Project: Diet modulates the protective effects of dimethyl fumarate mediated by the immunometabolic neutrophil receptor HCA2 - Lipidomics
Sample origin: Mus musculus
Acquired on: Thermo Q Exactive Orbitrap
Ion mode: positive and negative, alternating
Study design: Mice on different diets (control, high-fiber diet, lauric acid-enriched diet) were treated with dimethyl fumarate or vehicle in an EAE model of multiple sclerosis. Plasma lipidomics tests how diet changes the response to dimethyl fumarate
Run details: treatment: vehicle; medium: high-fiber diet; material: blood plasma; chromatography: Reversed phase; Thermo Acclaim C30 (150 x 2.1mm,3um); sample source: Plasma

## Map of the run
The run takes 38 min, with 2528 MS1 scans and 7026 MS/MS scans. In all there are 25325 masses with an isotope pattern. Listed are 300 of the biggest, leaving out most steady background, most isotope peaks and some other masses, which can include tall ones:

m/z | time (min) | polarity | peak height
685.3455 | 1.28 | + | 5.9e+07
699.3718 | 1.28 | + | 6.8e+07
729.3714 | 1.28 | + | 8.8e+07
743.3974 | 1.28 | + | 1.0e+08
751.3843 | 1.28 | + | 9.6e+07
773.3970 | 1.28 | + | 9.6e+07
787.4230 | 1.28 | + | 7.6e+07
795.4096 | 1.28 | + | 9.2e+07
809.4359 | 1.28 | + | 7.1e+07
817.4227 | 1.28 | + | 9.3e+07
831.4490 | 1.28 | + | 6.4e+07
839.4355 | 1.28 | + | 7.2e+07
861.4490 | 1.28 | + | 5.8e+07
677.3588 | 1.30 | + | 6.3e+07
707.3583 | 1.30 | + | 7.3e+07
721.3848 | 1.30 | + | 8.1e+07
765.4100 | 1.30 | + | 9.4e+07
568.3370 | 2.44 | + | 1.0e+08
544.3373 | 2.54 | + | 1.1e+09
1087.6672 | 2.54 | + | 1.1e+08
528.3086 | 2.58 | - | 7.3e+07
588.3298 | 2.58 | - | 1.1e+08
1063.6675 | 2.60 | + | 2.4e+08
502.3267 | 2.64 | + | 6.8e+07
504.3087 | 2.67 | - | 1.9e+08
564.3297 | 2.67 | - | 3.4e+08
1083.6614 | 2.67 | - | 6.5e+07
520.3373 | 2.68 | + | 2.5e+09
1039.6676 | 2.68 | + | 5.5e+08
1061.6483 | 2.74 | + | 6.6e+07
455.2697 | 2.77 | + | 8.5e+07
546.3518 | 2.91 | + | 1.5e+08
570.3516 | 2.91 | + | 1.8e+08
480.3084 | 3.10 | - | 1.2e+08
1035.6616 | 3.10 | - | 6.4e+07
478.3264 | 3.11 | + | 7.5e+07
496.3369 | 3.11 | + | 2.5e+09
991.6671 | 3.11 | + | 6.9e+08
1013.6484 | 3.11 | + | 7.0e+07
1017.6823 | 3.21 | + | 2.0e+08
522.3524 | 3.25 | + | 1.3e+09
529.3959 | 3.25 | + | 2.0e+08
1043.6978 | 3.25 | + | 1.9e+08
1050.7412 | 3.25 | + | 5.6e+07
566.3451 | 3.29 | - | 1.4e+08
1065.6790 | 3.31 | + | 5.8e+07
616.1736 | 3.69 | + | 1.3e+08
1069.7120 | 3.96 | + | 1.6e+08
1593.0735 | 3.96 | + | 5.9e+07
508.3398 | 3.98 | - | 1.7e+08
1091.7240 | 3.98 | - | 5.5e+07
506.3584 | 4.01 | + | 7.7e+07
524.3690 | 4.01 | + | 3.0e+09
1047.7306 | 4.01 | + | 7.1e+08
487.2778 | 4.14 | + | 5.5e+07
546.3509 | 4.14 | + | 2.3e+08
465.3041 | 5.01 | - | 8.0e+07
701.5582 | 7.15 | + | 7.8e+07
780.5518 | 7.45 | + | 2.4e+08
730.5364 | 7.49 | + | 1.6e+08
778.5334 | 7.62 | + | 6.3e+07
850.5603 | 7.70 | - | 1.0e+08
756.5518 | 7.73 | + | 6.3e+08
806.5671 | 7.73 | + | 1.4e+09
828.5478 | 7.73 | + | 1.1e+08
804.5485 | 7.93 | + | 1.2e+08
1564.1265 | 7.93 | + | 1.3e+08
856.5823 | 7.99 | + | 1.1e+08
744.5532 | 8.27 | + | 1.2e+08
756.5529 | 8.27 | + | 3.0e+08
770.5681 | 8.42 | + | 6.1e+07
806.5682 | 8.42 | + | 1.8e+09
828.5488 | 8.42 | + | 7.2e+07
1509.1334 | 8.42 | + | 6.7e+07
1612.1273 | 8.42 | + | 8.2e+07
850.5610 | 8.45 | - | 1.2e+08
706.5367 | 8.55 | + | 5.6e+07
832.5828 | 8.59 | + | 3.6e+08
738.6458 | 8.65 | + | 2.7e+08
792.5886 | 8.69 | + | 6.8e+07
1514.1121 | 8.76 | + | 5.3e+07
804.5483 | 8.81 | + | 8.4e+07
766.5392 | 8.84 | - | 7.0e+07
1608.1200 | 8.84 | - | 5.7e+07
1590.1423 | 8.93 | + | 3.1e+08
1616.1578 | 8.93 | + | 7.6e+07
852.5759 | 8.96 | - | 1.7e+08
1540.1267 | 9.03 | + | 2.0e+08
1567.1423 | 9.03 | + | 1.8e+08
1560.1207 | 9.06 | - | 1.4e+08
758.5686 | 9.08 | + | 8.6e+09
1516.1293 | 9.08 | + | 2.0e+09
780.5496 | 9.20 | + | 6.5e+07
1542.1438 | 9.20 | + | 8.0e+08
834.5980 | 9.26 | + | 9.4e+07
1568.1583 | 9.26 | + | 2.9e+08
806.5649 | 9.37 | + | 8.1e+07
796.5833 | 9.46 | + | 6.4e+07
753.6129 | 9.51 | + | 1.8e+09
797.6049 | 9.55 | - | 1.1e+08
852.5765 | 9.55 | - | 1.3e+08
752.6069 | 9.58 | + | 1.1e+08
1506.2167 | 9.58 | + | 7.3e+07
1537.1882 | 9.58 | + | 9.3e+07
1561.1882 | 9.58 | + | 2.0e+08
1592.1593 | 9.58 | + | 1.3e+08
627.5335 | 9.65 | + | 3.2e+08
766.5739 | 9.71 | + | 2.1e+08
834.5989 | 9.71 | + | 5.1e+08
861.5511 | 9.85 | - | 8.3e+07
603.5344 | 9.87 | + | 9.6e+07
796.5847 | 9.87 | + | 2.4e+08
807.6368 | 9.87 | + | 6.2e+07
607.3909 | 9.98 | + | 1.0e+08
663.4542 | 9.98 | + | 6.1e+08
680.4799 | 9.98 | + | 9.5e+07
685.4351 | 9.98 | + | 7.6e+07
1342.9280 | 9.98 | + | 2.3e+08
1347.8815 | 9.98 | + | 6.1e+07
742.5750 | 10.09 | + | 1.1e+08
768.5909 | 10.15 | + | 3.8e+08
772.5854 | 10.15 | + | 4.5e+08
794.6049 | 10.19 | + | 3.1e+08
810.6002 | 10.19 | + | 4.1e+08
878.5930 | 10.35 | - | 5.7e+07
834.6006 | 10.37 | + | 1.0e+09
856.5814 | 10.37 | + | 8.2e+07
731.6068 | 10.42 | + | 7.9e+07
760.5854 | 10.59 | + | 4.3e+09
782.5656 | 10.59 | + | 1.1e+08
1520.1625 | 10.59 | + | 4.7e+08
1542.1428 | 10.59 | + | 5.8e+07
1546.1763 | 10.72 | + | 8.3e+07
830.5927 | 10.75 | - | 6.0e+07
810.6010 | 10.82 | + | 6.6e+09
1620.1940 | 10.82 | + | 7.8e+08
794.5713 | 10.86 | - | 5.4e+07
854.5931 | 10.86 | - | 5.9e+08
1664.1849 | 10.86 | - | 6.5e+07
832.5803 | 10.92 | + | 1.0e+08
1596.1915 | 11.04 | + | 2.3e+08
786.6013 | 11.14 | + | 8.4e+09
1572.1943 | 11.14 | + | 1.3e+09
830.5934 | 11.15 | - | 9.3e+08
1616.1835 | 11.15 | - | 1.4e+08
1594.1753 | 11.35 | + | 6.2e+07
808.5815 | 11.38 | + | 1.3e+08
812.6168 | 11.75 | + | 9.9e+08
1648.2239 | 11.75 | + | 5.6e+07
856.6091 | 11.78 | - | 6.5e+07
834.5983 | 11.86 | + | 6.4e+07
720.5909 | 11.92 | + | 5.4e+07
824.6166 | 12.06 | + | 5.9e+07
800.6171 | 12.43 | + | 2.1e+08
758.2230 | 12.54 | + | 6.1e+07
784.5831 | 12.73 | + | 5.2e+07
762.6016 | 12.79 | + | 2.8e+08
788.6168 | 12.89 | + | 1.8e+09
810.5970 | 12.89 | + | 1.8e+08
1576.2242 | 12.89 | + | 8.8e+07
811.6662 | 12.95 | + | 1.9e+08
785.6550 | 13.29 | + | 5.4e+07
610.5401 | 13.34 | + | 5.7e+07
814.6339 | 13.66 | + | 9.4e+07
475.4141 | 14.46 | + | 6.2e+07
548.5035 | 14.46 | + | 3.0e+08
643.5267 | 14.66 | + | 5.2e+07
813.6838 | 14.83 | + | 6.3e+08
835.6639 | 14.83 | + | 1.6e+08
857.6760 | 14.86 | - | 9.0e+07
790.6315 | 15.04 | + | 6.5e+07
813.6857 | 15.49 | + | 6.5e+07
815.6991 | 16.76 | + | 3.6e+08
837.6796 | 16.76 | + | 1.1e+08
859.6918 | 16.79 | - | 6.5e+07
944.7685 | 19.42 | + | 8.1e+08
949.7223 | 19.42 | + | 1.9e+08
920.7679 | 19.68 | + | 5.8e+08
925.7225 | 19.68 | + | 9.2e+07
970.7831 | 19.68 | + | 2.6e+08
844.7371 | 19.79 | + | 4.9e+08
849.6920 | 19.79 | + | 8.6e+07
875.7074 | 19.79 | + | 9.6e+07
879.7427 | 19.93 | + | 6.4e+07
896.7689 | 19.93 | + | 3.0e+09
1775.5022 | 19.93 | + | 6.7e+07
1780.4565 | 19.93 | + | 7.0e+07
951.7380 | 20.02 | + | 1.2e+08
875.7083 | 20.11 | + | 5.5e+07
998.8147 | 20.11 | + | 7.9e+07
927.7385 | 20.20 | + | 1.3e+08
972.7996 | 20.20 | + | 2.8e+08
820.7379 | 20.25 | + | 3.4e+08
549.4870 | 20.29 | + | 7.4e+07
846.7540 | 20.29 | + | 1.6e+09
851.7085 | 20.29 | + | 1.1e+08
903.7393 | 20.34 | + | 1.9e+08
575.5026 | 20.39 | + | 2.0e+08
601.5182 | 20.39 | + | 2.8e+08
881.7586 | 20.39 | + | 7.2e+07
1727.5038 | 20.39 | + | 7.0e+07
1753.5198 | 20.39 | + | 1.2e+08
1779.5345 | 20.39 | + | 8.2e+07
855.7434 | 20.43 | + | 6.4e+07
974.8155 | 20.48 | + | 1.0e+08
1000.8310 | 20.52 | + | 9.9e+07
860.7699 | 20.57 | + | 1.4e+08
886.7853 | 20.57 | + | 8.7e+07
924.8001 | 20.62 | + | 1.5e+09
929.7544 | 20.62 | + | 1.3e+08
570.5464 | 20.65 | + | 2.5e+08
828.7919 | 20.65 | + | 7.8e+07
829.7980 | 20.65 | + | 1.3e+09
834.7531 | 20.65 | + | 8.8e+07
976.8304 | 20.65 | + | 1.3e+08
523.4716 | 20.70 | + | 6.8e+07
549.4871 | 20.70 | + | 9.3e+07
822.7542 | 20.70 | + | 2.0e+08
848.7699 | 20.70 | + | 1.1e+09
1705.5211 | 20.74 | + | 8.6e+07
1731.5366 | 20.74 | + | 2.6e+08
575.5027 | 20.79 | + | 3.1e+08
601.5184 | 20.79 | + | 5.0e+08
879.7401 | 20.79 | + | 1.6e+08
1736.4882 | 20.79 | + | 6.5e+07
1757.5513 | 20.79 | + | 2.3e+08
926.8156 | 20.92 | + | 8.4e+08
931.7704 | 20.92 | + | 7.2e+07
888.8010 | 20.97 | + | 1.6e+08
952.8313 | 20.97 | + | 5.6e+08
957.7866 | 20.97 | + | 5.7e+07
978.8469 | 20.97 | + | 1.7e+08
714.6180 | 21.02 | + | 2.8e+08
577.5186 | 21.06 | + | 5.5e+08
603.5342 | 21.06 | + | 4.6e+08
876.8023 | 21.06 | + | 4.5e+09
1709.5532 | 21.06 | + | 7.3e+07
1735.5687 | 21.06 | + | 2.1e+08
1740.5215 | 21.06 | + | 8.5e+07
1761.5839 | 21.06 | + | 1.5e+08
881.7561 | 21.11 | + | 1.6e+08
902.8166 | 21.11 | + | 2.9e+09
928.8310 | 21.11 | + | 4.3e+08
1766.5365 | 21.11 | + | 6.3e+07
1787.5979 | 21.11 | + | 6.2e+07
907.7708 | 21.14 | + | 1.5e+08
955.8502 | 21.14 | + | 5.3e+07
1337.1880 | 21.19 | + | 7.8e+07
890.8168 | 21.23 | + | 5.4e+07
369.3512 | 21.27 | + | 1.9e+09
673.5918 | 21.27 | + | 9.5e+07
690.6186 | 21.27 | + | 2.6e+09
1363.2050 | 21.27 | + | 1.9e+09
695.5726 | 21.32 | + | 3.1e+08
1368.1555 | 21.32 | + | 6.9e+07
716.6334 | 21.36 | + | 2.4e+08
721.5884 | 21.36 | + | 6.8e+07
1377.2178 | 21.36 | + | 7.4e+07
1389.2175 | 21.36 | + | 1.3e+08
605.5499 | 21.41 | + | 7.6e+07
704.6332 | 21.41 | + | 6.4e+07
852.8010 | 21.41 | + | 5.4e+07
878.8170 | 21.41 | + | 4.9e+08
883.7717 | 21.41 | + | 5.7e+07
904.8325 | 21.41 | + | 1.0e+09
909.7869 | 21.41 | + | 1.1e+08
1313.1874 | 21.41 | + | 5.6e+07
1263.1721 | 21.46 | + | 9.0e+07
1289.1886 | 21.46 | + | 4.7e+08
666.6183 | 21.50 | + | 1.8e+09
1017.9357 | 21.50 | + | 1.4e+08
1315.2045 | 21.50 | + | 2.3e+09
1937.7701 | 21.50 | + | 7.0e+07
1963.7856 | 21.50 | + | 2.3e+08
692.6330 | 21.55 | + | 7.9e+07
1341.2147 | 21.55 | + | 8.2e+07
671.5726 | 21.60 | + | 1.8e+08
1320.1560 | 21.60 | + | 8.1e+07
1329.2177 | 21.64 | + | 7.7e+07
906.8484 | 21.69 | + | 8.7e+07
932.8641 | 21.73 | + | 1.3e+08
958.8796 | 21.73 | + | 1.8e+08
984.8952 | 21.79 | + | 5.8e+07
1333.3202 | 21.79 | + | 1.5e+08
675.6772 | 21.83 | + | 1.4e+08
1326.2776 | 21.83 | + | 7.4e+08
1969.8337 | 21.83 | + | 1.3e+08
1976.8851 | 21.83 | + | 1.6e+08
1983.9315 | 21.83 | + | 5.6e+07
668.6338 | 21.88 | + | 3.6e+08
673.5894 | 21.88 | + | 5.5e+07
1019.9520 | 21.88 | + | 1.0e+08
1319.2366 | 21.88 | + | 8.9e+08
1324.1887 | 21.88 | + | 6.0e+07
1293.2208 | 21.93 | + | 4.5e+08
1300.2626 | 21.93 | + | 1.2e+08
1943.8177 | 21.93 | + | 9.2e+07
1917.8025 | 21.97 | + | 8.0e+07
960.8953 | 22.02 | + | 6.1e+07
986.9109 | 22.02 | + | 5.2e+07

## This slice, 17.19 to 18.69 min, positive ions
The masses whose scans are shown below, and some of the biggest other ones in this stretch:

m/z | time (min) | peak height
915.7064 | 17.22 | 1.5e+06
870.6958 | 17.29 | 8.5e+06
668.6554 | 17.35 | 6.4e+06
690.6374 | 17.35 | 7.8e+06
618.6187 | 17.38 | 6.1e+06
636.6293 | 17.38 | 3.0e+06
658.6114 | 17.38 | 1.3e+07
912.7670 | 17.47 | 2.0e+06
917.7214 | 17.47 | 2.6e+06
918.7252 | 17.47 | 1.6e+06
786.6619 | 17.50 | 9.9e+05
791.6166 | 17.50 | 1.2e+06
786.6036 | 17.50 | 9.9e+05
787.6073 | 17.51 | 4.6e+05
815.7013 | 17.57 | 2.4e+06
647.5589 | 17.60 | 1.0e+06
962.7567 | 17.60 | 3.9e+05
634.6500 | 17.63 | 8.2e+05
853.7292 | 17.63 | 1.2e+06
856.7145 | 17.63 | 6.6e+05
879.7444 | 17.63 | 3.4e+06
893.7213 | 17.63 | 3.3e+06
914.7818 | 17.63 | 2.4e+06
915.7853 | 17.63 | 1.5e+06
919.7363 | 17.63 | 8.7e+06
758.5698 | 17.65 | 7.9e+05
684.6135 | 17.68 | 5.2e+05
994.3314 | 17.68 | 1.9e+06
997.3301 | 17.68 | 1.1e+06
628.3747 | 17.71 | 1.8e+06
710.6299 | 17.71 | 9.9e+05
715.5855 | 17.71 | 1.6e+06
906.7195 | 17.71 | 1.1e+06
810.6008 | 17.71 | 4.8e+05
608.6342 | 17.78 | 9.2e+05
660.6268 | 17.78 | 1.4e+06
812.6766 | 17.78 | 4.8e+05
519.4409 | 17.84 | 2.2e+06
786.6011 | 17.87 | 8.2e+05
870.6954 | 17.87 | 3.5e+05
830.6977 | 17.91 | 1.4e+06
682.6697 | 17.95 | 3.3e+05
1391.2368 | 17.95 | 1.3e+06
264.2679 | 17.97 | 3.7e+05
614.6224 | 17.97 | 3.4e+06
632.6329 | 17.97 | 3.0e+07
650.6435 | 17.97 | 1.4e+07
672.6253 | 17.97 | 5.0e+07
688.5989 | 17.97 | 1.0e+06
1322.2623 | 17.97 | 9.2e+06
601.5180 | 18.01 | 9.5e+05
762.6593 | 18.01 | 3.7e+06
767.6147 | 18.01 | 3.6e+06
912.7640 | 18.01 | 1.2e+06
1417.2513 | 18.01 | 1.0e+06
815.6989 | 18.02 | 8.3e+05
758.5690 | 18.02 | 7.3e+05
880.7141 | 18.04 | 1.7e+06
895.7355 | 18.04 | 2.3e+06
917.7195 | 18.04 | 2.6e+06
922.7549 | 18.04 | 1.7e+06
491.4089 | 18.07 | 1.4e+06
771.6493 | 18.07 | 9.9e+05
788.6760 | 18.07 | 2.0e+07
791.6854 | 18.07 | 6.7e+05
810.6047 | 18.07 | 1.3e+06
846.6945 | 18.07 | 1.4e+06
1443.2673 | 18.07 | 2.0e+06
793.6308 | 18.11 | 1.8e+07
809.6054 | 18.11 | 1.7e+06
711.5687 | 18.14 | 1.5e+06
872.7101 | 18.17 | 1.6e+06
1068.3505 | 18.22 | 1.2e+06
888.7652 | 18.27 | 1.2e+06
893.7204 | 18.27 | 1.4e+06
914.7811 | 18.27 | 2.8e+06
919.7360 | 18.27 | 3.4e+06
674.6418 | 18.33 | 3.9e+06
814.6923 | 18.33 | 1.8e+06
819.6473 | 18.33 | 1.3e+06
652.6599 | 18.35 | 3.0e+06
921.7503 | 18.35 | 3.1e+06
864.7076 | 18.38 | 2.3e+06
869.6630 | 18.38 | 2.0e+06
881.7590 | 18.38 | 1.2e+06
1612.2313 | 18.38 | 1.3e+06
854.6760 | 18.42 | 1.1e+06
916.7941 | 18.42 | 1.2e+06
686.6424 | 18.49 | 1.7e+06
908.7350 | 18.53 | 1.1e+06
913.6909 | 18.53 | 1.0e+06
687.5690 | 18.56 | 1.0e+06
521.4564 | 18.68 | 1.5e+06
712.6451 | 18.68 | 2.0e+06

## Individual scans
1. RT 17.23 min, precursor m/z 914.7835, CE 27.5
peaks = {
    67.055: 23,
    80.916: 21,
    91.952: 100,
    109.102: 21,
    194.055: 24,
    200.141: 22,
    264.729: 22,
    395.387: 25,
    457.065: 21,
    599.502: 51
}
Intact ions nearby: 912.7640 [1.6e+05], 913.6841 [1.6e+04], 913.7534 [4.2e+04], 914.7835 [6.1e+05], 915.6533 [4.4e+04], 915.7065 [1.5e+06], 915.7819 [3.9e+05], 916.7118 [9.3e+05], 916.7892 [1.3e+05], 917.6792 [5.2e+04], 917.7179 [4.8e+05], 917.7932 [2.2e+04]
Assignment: Tentative composition C57H104NO7+. Another ion of the same compound would help confirm this. Much of the strong signal is not assigned to this ion.

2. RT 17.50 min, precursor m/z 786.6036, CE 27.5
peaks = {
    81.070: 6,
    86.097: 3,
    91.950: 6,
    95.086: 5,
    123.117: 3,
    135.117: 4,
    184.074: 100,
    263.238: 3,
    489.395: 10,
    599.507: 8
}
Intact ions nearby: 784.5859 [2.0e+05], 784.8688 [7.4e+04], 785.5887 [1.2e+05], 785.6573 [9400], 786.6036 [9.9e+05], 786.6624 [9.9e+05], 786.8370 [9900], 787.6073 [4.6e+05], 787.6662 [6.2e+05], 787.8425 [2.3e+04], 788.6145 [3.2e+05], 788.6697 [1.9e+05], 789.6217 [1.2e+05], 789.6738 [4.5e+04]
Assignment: Ion formula C44H85NO8P+; adduct and structure open. Likely class: Glycerophospholipids.
Peaks: m/z 489.395 C31H53O4+ | m/z 184.074 C5H15NO4P+ | m/z 135.117 C10H15+ | m/z 95.086 C7H11+ | m/z 81.070 C6H9+

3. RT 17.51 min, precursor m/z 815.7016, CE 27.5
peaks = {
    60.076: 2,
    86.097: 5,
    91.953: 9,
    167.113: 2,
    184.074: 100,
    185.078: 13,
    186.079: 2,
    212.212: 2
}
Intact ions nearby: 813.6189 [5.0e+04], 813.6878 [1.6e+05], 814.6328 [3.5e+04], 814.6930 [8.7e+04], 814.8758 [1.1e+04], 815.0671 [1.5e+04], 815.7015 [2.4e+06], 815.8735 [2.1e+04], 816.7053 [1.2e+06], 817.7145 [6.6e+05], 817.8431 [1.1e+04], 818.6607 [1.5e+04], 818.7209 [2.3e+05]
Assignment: Fragments are those of a sphingomyelin. Mass fits SM 42:1;O2, C47H95N2O6P, as [M+H]+. Only the total of carbons and double bonds is known.
Peaks: m/z 184.074 C5H15NO4P+ | m/z 86.097 C5H12N+

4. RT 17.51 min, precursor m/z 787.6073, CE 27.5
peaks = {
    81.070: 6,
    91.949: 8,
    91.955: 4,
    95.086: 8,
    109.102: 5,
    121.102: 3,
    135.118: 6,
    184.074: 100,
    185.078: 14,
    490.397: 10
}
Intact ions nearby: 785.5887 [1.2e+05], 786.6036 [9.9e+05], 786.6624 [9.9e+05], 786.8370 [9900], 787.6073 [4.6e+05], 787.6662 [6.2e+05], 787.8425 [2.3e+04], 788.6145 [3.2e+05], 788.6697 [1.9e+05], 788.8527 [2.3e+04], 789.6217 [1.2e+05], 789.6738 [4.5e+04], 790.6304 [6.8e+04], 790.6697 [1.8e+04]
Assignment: Tentative composition C44H85NO8P+. The selected precursor is its M+1 isotope peak. The spectrum may be mixed.

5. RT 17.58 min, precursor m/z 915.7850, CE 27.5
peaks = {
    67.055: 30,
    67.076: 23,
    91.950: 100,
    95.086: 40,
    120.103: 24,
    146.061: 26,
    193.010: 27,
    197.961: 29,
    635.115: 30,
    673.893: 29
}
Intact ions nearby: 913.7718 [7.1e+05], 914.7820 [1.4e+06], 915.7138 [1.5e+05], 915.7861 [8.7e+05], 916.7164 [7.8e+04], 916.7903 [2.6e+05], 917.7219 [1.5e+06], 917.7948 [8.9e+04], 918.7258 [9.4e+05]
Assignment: Low-mass fragments fit 120.103 C5H14NO2+, 95.086 C7H11+, 67.055 C5H7+.

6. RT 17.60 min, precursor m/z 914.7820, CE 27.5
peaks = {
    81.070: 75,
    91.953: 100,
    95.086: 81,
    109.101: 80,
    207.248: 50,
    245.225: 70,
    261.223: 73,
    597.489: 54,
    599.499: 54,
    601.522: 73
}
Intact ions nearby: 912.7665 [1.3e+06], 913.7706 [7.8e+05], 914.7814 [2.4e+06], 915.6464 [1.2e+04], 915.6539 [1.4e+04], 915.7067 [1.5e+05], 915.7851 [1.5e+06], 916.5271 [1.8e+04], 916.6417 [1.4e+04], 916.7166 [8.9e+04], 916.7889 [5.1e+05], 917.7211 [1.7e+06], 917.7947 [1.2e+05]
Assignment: Tentative composition C57H104NO7+. Another ion of the same compound would help confirm this.
Peaks: m/z 601.522 C39H69O4+ | m/z 597.489 C39H65O4+ | m/z 261.223 C18H29O+ | m/z 109.101 C8H13+ | m/z 95.086 C7H11+ | m/z 81.070 C6H9+

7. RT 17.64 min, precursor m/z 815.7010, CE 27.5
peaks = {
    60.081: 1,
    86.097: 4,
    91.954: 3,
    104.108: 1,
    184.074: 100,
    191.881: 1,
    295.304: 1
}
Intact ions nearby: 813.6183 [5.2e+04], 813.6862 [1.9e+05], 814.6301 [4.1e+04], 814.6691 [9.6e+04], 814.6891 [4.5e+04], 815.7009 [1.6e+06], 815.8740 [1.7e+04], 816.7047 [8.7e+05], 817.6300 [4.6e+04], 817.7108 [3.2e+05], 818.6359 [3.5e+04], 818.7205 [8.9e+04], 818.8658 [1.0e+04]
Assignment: sphingomyelin; SM 42:1;O2; C47H95N2O6P; [M+H]+. Sum composition; the individual chains are not resolved.
Peaks: m/z 184.074 C5H15NO4P+ | m/z 86.097 C5H12N+

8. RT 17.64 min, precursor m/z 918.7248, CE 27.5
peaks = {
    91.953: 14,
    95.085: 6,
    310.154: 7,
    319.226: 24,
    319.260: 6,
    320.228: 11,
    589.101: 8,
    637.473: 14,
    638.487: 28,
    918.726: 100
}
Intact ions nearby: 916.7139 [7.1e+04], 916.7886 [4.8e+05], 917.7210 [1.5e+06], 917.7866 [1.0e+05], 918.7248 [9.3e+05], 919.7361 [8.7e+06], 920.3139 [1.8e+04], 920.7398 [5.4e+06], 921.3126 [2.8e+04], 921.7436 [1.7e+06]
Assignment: Tentative composition C57H98NaO7+.

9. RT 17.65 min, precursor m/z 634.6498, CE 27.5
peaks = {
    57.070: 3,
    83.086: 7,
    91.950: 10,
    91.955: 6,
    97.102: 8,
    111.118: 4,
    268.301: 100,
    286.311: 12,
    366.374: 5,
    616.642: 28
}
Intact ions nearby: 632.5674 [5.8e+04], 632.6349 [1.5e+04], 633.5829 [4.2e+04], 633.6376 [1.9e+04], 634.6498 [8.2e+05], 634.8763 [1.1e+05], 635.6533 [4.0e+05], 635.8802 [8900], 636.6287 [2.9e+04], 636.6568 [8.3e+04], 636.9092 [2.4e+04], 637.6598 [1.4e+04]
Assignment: Ion formula C42H84NO2+; adduct and structure open.
Peaks: m/z 616.642 C42H82NO+ | m/z 366.374 C24H48NO+ | m/z 286.311 C18H40NO+ | m/z 268.301 C18H38N+ | m/z 111.118 C8H15+ | m/z 97.102 C7H13+ | m/z 83.086 C6H11+

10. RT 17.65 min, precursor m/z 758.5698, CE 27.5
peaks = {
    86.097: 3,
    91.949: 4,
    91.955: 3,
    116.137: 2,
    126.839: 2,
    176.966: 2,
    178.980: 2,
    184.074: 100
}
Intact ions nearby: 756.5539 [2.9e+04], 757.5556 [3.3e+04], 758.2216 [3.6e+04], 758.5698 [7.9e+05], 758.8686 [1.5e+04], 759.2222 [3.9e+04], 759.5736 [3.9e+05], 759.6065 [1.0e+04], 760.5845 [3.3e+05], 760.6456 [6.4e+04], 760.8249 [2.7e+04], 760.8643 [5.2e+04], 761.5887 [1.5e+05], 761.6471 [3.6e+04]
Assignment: Fragments are those of a phosphatidylcholine. Mass fits PC 34:2, C42H80NO8P, as [M+H]+.
Peaks: m/z 184.074 C5H15NO4P+

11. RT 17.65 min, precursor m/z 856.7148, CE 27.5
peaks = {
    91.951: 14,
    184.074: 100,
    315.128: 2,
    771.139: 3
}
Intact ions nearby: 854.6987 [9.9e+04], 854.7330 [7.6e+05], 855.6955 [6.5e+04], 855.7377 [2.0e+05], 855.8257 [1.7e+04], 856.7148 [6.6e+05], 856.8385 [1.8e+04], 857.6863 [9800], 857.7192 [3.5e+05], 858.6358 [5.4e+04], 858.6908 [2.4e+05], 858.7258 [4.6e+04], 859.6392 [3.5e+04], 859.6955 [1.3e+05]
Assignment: C50H99NO7P+; most likely C50H98NO7P as [M+H]+. No structure assigned.
Peaks: m/z 184.074 C5H15NO4P+

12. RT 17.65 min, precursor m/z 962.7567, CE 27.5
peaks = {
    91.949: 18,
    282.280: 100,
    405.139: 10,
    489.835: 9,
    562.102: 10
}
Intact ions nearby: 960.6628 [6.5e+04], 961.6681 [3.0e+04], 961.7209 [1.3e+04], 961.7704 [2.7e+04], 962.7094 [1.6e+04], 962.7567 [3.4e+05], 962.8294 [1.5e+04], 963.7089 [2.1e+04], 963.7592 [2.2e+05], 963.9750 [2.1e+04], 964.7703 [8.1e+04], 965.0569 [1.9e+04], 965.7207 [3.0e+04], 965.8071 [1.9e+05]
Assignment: Tentative composition C57H105NO8P+.
Candidates for C57H104NO8P [M+H]+, with the chance of each: CCC=CCC=CCC=CCC=CCCCCC(=O)OC(COC=CCCCCCCCCCCCCCCCC)COP(=O)(O)OCCNC(=O)CCCCCCCCCCCCCCC 0.12 | CCC=CCC=CCC=CCC=CCCCCCCC(=O)OC(COC=CCCCCCCCCCCCCCC)COP(=O)(O)OCCNC(=O)CCCCCCCCCCCCCCC 0.04 | CCC=CCC=CCC=CCCCCCCCC(=O)OC(COC=CCCCCCCCCCCC=CCCCC)COP(=O)(O)OCCNC(=O)CCCCCCCCCCCCCCC 0.04 | CCCCCC=CCC=CCC=CCC=CCC=CCCCCCCCCCCCCCCCCC(=O)OCC(O)COP(=O)(O)OCCNC(=O)CCCCCCCCCCCCCCC 0.04 | CCCCCC=CCC=CCC=CCC=CCCCCCC(=O)OC(COC=CCCCCCCCCCCCC)COP(=O)(O)OCCNC(=O)CCCCCCCCCCCCCCC 0.03 | something else 0.73
Peaks: m/z 282.280 C18H36NO+

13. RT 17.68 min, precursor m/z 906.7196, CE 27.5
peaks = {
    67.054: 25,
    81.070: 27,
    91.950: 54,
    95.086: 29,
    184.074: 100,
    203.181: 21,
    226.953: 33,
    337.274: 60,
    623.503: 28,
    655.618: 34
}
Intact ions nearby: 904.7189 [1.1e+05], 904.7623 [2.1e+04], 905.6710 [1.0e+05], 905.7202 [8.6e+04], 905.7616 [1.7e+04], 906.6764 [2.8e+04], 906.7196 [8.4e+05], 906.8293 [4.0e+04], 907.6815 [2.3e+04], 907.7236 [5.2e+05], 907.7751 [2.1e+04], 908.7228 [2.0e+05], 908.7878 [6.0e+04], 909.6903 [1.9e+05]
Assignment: Likely the lipid PC O-46:6 (C54H98NO7P, [M+H]+). The selected precursor is its M+2 isotope peak.

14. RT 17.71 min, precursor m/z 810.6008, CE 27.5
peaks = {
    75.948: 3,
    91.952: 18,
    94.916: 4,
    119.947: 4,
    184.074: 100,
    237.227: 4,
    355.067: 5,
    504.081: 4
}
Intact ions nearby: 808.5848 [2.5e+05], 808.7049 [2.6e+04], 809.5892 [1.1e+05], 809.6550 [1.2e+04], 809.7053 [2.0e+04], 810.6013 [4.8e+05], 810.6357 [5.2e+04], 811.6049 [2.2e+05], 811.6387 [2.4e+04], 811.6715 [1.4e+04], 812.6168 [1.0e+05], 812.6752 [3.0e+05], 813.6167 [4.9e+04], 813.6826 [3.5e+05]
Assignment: Lipid: PC 38:4 (C46H84NO8P, [M+H]+). Only the total of carbons and double bonds is known.
Peaks: m/z 184.074 C5H15NO4P+

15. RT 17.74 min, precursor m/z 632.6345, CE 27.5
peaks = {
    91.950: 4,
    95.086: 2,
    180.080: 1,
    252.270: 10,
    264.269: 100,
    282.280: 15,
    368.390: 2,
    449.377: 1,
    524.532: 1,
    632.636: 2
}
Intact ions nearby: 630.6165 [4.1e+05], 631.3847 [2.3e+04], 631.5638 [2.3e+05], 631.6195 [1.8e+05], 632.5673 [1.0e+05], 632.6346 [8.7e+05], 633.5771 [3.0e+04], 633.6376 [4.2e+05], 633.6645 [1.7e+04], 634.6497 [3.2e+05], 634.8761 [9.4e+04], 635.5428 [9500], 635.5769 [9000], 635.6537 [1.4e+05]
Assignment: Lipid: Cer 18:1;O2/24:0 (C42H83NO3, [M+H-H2O]+).
Peaks: m/z 632.636 C42H82NO2+ precursor | m/z 282.280 C18H36NO+ | m/z 264.269 C18H34N+ | m/z 252.270 C17H34N+

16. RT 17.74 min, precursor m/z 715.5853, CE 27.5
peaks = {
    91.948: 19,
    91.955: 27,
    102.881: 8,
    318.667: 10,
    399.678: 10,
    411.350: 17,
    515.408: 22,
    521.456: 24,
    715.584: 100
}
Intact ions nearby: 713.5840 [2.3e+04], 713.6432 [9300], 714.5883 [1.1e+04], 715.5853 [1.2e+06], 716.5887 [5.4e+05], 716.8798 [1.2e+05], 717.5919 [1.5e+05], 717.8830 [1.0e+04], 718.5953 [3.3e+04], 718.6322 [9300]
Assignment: Tentative composition C43H80NaO6+. This scan alone may not settle the call.

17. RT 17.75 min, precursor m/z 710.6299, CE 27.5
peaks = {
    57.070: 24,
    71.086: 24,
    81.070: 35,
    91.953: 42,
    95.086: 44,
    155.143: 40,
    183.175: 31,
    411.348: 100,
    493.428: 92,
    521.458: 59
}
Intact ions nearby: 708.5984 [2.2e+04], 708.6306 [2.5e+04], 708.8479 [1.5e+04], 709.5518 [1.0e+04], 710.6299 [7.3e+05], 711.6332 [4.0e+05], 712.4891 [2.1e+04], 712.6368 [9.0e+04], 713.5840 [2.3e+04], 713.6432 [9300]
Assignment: [M+NH4]+ of TG 40:1, C43H80O6 (rule-based lipid annotation). Sum composition; the individual chains are not resolved.
Peaks: m/z 521.458 C33H61O4+ | m/z 493.428 C31H57O4+ | m/z 411.348 C25H47O4+ | m/z 183.175 C12H23O+ | m/z 155.143 C10H19O+ | m/z 95.086 C7H11+ | m/z 81.070 C6H9+ | m/z 71.086 C5H11+ | m/z 57.070 C4H9+

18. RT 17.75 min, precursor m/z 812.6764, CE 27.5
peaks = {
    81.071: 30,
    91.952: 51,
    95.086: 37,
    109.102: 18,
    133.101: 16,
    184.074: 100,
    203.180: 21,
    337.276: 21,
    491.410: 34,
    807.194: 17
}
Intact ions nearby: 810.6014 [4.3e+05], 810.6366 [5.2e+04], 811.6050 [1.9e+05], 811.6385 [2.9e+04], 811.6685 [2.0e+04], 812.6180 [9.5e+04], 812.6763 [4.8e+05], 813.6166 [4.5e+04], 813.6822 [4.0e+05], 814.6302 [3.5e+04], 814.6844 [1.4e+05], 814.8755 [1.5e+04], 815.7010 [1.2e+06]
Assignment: Low-mass fragments fit 133.101 C10H13+, 109.102 C8H13+, 95.086 C7H11+, 81.071 C6H9+.

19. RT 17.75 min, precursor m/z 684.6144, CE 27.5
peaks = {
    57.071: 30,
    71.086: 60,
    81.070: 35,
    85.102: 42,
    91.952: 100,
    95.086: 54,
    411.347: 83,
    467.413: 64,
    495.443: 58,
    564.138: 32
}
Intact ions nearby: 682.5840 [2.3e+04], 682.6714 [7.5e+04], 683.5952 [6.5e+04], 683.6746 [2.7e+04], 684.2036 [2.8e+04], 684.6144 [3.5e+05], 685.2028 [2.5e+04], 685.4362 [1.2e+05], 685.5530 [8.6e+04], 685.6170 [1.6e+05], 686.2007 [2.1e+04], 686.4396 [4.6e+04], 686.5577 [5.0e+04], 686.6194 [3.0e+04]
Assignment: Ion formula C41H82NO6+; adduct and structure open.
Peaks: m/z 495.443 C31H59O4+ | m/z 467.413 C29H55O4+ | m/z 411.347 C25H47O4+ | m/z 95.086 C7H11+ | m/z 85.102 C6H13+ | m/z 81.070 C6H9+ | m/z 71.086 C5H11+ | m/z 57.071 C4H9+

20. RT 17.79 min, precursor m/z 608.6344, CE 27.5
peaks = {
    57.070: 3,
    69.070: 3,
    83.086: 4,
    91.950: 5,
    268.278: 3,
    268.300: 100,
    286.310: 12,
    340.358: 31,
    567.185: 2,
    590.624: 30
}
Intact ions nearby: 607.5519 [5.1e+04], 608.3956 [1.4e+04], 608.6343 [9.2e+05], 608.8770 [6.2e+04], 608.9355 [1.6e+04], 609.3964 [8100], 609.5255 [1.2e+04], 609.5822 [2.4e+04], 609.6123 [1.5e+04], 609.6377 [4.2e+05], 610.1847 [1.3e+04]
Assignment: C40H82NO2+; most likely C40H81NO2 as [M+H]+. No structure assigned.
Peaks: m/z 590.624 C40H80NO+ | m/z 340.358 C22H46NO+ | m/z 286.310 C18H40NO+ | m/z 268.300 C18H38N+

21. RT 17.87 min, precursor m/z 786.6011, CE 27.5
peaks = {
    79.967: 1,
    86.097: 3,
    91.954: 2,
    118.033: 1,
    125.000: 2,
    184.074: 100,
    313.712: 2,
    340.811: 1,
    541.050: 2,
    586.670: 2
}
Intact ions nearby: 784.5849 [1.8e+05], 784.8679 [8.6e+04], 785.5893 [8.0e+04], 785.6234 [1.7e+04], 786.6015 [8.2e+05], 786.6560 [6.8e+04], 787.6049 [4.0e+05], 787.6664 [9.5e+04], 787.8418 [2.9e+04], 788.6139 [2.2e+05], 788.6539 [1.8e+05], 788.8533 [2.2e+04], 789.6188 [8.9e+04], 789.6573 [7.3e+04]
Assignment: phosphatidylcholine; PC 36:2; C44H84NO8P; [M+H]+. Only the total of carbons and double bonds is known.
Peaks: m/z 184.074 C5H15NO4P+

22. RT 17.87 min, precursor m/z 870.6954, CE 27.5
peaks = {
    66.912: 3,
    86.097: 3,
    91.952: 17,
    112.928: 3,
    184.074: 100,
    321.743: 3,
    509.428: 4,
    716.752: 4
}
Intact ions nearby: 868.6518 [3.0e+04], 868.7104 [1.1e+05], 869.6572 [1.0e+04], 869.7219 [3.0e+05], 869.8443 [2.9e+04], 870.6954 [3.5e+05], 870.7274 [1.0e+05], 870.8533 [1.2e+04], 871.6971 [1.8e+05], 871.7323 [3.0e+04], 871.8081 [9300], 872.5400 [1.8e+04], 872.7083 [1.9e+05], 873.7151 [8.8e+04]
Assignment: phosphatidylcholine; PC 42:2; C50H96NO8P; [M+H]+. Only the total of carbons and double bonds is known.
Peaks: m/z 184.074 C5H15NO4P+

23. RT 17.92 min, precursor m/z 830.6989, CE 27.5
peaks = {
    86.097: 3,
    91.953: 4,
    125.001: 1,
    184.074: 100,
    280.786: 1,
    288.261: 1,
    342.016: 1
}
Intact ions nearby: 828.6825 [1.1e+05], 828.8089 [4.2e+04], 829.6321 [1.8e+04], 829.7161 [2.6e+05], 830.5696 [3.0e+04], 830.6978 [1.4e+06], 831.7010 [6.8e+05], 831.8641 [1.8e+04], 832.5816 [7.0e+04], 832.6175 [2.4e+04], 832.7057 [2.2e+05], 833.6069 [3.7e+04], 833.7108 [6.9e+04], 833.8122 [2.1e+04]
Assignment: ether phosphatidylcholine; PC O-40:1; C48H96NO7P; [M+H]+.
Peaks: m/z 184.074 C5H15NO4P+

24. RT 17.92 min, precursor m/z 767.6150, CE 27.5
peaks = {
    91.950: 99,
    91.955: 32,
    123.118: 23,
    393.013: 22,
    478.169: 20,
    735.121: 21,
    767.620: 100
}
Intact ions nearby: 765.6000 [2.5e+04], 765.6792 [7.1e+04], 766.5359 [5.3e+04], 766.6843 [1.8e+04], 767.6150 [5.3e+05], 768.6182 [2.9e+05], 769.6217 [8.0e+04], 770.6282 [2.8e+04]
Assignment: Ion formula C47H84NaO6+; adduct and structure open. This scan alone may not settle the call. Much of the strong signal is not assigned to this ion.

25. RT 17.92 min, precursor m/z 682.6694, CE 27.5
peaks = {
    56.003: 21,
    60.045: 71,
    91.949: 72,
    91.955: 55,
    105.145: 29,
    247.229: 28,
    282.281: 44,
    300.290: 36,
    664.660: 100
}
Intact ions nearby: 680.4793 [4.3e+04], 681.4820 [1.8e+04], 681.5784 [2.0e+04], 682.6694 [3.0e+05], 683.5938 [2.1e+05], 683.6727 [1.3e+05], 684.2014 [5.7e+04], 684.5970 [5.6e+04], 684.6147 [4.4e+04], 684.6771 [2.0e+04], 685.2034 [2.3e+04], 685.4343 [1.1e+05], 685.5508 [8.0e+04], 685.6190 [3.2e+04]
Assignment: A weak lead: Cer 43:0;O3, C43H87NO4, [M+H]+.
Peaks: m/z 664.660 C43H86NO3+ | m/z 300.290 C18H38NO2+ | m/z 282.281 C18H36NO+ | m/z 247.229 C14H31O3+ | m/z 60.045 C2H6NO+

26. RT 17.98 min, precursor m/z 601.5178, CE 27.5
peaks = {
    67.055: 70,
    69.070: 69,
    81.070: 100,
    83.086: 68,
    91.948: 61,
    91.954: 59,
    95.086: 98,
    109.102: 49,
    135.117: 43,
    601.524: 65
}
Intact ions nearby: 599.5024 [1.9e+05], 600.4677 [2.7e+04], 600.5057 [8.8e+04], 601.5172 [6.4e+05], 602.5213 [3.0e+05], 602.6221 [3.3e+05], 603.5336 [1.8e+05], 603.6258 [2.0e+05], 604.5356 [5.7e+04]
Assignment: Tentative composition C39H69O4+.
Peaks: m/z 601.524 C39H69O4+ precursor | m/z 135.117 C10H15+ | m/z 109.102 C8H13+ | m/z 95.086 C7H11+ | m/z 83.086 C6H11+ | m/z 81.070 C6H9+ | m/z 69.070 C5H9+ | m/z 67.055 C5H7+

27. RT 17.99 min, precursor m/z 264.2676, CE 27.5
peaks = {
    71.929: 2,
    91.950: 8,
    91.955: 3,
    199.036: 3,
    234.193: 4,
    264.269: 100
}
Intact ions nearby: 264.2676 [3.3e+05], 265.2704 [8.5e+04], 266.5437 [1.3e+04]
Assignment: Tentative composition C18H34N+. May be an in-source fragment.

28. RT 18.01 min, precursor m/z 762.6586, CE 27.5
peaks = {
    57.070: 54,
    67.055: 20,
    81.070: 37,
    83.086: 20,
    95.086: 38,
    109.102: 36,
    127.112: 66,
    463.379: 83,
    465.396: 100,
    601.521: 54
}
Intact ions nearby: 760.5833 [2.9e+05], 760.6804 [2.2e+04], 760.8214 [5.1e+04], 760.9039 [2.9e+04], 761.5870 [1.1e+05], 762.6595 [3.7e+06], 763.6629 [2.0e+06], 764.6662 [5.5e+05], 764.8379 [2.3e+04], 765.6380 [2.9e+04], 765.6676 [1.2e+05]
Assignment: Level 3: TG 44:3 | C47H84O6 | [M+NH4]+.
Peaks: m/z 601.521 C39H69O4+ | m/z 465.396 C29H53O4+ | m/z 463.379 C29H51O4+ | m/z 127.112 C8H15O+ | m/z 109.102 C8H13+ | m/z 95.086 C7H11+ | m/z 83.086 C6H11+ | m/z 81.070 C6H9+ | m/z 67.055 C5H7+ | m/z 57.070 C4H9+

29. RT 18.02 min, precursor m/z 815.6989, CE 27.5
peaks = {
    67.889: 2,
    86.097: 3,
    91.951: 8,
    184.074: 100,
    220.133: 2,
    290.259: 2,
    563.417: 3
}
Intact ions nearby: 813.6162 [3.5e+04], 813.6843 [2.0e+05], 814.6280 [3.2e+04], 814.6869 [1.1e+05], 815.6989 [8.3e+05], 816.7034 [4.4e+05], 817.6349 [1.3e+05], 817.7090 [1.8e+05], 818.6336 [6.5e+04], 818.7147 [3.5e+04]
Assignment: Level 3: SM 42:1;O2 | C47H95N2O6P | [M+H]+.
Peaks: m/z 184.074 C5H15NO4P+

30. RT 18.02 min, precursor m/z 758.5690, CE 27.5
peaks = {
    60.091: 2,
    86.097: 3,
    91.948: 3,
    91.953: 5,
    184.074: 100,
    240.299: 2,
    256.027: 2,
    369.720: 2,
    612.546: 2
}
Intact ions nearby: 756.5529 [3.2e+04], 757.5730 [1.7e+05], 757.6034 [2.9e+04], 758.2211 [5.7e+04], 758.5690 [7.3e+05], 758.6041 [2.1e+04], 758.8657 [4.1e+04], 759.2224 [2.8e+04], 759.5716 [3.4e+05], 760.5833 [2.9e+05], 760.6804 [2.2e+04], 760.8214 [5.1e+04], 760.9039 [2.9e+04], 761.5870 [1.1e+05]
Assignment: Fragments are those of a phosphatidylcholine. Mass fits PC 34:2, C42H80NO8P, as [M+H]+. Only the total of carbons and double bonds is known.
Peaks: m/z 184.074 C5H15NO4P+

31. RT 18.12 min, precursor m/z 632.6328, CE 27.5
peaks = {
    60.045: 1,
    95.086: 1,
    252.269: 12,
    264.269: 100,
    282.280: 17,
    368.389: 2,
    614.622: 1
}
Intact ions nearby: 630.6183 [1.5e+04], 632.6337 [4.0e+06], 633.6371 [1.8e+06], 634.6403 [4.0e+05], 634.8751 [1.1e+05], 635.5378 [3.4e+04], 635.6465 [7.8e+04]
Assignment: [M+H-H2O]+ of Cer 18:1;O2/24:0, C42H83NO3 (rule-based lipid annotation).
Peaks: m/z 282.280 C18H36NO+ | m/z 264.269 C18H34N+ | m/z 252.269 C17H34N+

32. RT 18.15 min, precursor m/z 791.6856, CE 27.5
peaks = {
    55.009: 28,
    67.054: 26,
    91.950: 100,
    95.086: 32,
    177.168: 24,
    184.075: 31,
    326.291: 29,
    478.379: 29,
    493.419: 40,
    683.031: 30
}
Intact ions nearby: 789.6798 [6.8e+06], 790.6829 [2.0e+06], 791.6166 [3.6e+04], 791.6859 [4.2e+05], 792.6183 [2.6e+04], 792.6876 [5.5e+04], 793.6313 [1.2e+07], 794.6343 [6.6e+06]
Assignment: Low-mass fragments fit 95.086 C7H11+, 67.054 C5H7+.

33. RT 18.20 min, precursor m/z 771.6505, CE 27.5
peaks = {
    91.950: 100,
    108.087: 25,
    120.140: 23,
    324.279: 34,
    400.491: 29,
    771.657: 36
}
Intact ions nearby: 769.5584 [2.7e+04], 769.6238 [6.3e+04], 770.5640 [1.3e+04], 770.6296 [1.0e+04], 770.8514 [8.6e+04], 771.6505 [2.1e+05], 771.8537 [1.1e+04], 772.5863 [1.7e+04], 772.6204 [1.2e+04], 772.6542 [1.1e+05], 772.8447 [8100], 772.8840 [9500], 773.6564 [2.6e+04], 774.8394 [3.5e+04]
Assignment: Tentative composition C49H87O6+. Another ion of the same compound would help confirm this. Much of the strong signal is not assigned to this ion.

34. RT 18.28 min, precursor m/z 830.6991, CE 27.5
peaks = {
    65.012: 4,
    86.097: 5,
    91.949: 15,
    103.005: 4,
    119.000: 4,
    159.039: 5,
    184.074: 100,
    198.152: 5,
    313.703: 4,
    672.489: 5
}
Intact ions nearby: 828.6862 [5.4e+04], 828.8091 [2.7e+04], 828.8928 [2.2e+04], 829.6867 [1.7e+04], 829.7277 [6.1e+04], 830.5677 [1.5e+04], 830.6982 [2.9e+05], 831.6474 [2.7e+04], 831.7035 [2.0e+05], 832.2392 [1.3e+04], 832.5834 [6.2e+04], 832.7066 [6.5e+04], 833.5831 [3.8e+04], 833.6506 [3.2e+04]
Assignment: ether phosphatidylcholine; PC O-40:1; C48H96NO7P; [M+H]+.
Peaks: m/z 184.074 C5H15NO4P+ | m/z 86.097 C5H12N+

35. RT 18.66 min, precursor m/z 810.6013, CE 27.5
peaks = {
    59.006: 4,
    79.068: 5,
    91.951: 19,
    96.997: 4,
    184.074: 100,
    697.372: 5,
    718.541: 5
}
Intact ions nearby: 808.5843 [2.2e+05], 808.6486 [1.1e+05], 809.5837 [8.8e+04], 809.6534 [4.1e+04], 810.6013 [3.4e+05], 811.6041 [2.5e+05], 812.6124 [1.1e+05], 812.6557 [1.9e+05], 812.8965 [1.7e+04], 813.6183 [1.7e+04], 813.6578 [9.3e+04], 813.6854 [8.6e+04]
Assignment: phosphatidylcholine; PC 38:4; C46H84NO8P; [M+H]+.
Peaks: m/z 718.541 C39H77NO8P+ | m/z 184.074 C5H15NO4P+

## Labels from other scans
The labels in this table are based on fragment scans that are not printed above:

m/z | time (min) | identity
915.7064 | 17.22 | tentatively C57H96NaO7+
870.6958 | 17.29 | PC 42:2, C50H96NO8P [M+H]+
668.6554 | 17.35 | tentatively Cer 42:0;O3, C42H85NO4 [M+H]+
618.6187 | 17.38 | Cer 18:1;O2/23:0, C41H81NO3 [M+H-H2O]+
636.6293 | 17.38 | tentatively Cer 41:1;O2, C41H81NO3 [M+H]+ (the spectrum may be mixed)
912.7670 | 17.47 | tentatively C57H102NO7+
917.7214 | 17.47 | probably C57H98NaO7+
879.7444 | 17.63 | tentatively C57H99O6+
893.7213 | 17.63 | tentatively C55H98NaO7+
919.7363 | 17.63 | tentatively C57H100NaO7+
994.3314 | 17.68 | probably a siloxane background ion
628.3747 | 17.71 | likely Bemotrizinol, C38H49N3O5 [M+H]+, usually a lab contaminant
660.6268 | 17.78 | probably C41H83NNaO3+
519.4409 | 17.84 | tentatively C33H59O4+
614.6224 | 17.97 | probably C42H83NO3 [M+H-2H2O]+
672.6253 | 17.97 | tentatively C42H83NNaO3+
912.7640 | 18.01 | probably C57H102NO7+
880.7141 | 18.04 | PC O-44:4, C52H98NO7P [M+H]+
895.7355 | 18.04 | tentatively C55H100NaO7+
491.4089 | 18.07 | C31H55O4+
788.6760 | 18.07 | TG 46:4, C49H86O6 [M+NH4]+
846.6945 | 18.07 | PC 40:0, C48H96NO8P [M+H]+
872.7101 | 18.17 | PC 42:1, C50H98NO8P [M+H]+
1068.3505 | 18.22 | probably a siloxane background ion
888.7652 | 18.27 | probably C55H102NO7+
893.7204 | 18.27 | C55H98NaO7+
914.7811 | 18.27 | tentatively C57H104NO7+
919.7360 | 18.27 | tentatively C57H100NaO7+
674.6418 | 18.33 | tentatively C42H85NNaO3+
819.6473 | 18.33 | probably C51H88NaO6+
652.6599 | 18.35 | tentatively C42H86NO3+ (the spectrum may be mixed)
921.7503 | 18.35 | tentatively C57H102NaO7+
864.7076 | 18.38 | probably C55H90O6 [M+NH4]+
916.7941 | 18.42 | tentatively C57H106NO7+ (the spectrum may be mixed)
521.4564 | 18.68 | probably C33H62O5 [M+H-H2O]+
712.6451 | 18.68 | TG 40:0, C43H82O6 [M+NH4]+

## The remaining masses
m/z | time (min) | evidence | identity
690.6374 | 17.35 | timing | probably [M+Na]+ of the molecule that gives 668.6554 (tentatively Cer 42:0;O3)
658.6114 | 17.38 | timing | probably [M+Na]+ of the molecule that gives 636.6293 (tentatively Cer 41:1;O2)
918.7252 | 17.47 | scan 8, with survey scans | probably an isotope peak of 917.7214
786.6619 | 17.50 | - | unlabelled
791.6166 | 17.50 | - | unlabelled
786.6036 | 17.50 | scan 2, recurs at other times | C44H85NO8P+ (perhaps background, or a peak's tail)
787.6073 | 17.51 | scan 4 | perhaps an isotope peak of C44H85NO8P+
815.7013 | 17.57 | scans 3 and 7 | SM 42:1;O2, C47H95N2O6P [M+H]+
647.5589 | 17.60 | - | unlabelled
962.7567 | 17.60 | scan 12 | tentatively C57H105NO8P+
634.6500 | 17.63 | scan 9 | C42H84NO2+
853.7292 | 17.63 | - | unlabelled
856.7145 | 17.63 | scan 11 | probably C50H98NO7P [M+H]+
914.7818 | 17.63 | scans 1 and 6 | tentatively C57H104NO7+ (the spectrum may be mixed)
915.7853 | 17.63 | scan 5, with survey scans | probably an isotope peak of 914.7818
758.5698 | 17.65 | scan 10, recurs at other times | PC 34:2, C42H80NO8P [M+H]+ (perhaps background, or a peak's tail)
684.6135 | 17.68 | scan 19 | C41H82NO6+
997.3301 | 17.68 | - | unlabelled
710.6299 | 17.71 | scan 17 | TG 40:1, C43H80O6 [M+NH4]+
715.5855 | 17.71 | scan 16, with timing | probably [M+Na]+ of the molecule that gives 710.6299 (TG 40:1)
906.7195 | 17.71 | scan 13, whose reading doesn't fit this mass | unlabelled
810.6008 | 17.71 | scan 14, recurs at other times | PC 38:4, C46H84NO8P [M+H]+ (perhaps background, or a peak's tail)
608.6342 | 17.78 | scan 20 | probably C40H81NO2 [M+H]+
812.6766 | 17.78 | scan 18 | unlabelled
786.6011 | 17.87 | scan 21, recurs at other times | PC 36:2, C44H84NO8P [M+H]+ (perhaps background, or a peak's tail)
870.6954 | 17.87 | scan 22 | PC 42:2, C50H96NO8P [M+H]+
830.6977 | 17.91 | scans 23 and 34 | PC O-40:1, C48H96NO7P [M+H]+
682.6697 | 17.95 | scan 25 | tentatively Cer 43:0;O3, C43H87NO4 [M+H]+
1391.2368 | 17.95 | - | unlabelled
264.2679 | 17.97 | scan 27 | tentatively C18H34N+
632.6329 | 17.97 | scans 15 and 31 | Cer 18:1;O2/24:0, C42H83NO3 [M+H-H2O]+
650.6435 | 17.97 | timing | probably [M+H]+ of the molecule that gives 672.6253 (tentatively C42H83NO3)
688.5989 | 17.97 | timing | probably [M+K]+ of the molecule that gives 672.6253 (tentatively C42H83NO3)
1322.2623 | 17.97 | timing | probably [2M+Na]+ of the molecule that gives 632.6329 (Cer 18:1;O2/24:0)
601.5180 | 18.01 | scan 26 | tentatively C39H69O4+
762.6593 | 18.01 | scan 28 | TG 44:3, C47H84O6 [M+NH4]+
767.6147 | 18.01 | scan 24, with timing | probably [M+Na]+ of the molecule that gives 762.6593 (TG 44:3)
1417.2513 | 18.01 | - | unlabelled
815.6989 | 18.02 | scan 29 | SM 42:1;O2, C47H95N2O6P [M+H]+
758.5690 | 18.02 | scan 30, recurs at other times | PC 34:2, C42H80NO8P [M+H]+ (perhaps background, or a peak's tail)
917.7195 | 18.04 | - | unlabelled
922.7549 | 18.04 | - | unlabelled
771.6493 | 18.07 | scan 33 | tentatively C49H87O6+ (the spectrum may be mixed)
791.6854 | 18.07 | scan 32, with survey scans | probably an isotope peak of 788.6760
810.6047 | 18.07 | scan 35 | PC 38:4, C46H84NO8P [M+H]+
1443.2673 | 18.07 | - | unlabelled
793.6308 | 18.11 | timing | probably [M+Na]+ of the molecule that gives 788.6760 (TG 46:4)
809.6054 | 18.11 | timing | probably [M+K]+ of the molecule that gives 788.6760 (TG 46:4)
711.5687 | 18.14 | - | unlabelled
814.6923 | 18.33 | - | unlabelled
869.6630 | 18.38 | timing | probably [M+Na]+ of the molecule that gives 864.7076 (C55H90O6)
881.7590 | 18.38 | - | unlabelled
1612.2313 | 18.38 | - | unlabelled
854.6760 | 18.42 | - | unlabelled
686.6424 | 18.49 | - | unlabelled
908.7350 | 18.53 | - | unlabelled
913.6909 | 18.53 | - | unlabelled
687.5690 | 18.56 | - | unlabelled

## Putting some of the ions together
- At 17.35 min, 2 masses probably come from one molecule, tentatively Cer 42:0;O3 (C42H85NO4): 668.6554 [M+H]+ and 690.6374 [M+Na]+.
- At 17.38 min, 2 masses probably come from one molecule, tentatively Cer 41:1;O2 (C41H81NO3): 636.6293 [M+H]+ and 658.6114 [M+Na]+.
- At 17.71 min, 2 masses probably come from one molecule, TG 40:1 (C43H80O6): 710.6299 [M+NH4]+ and 715.5855 [M+Na]+.
- At 17.97 min, 2 masses probably come from one molecule, Cer 18:1;O2/24:0 (C42H83NO3): 632.6329 [M+H-H2O]+ and 1322.2623 [2M+Na]+.
- At 17.97 min, 3 masses probably come from one molecule, C42H83NO3: 672.6253 [M+Na]+, 650.6435 [M+H]+ and 688.5989 [M+K]+.
- At 18.01 min, 2 masses probably come from one molecule, TG 44:3 (C47H84O6): 762.6593 [M+NH4]+ and 767.6147 [M+Na]+.
- At 18.07 min, 3 masses probably come from one molecule, TG 46:4 (C49H86O6): 788.6760 [M+NH4]+, 793.6308 [M+Na]+ and 809.6054 [M+K]+.
- At 18.38 min, 2 masses probably come from one molecule, C55H90O6: 864.7076 [M+NH4]+ and 869.6630 [M+Na]+.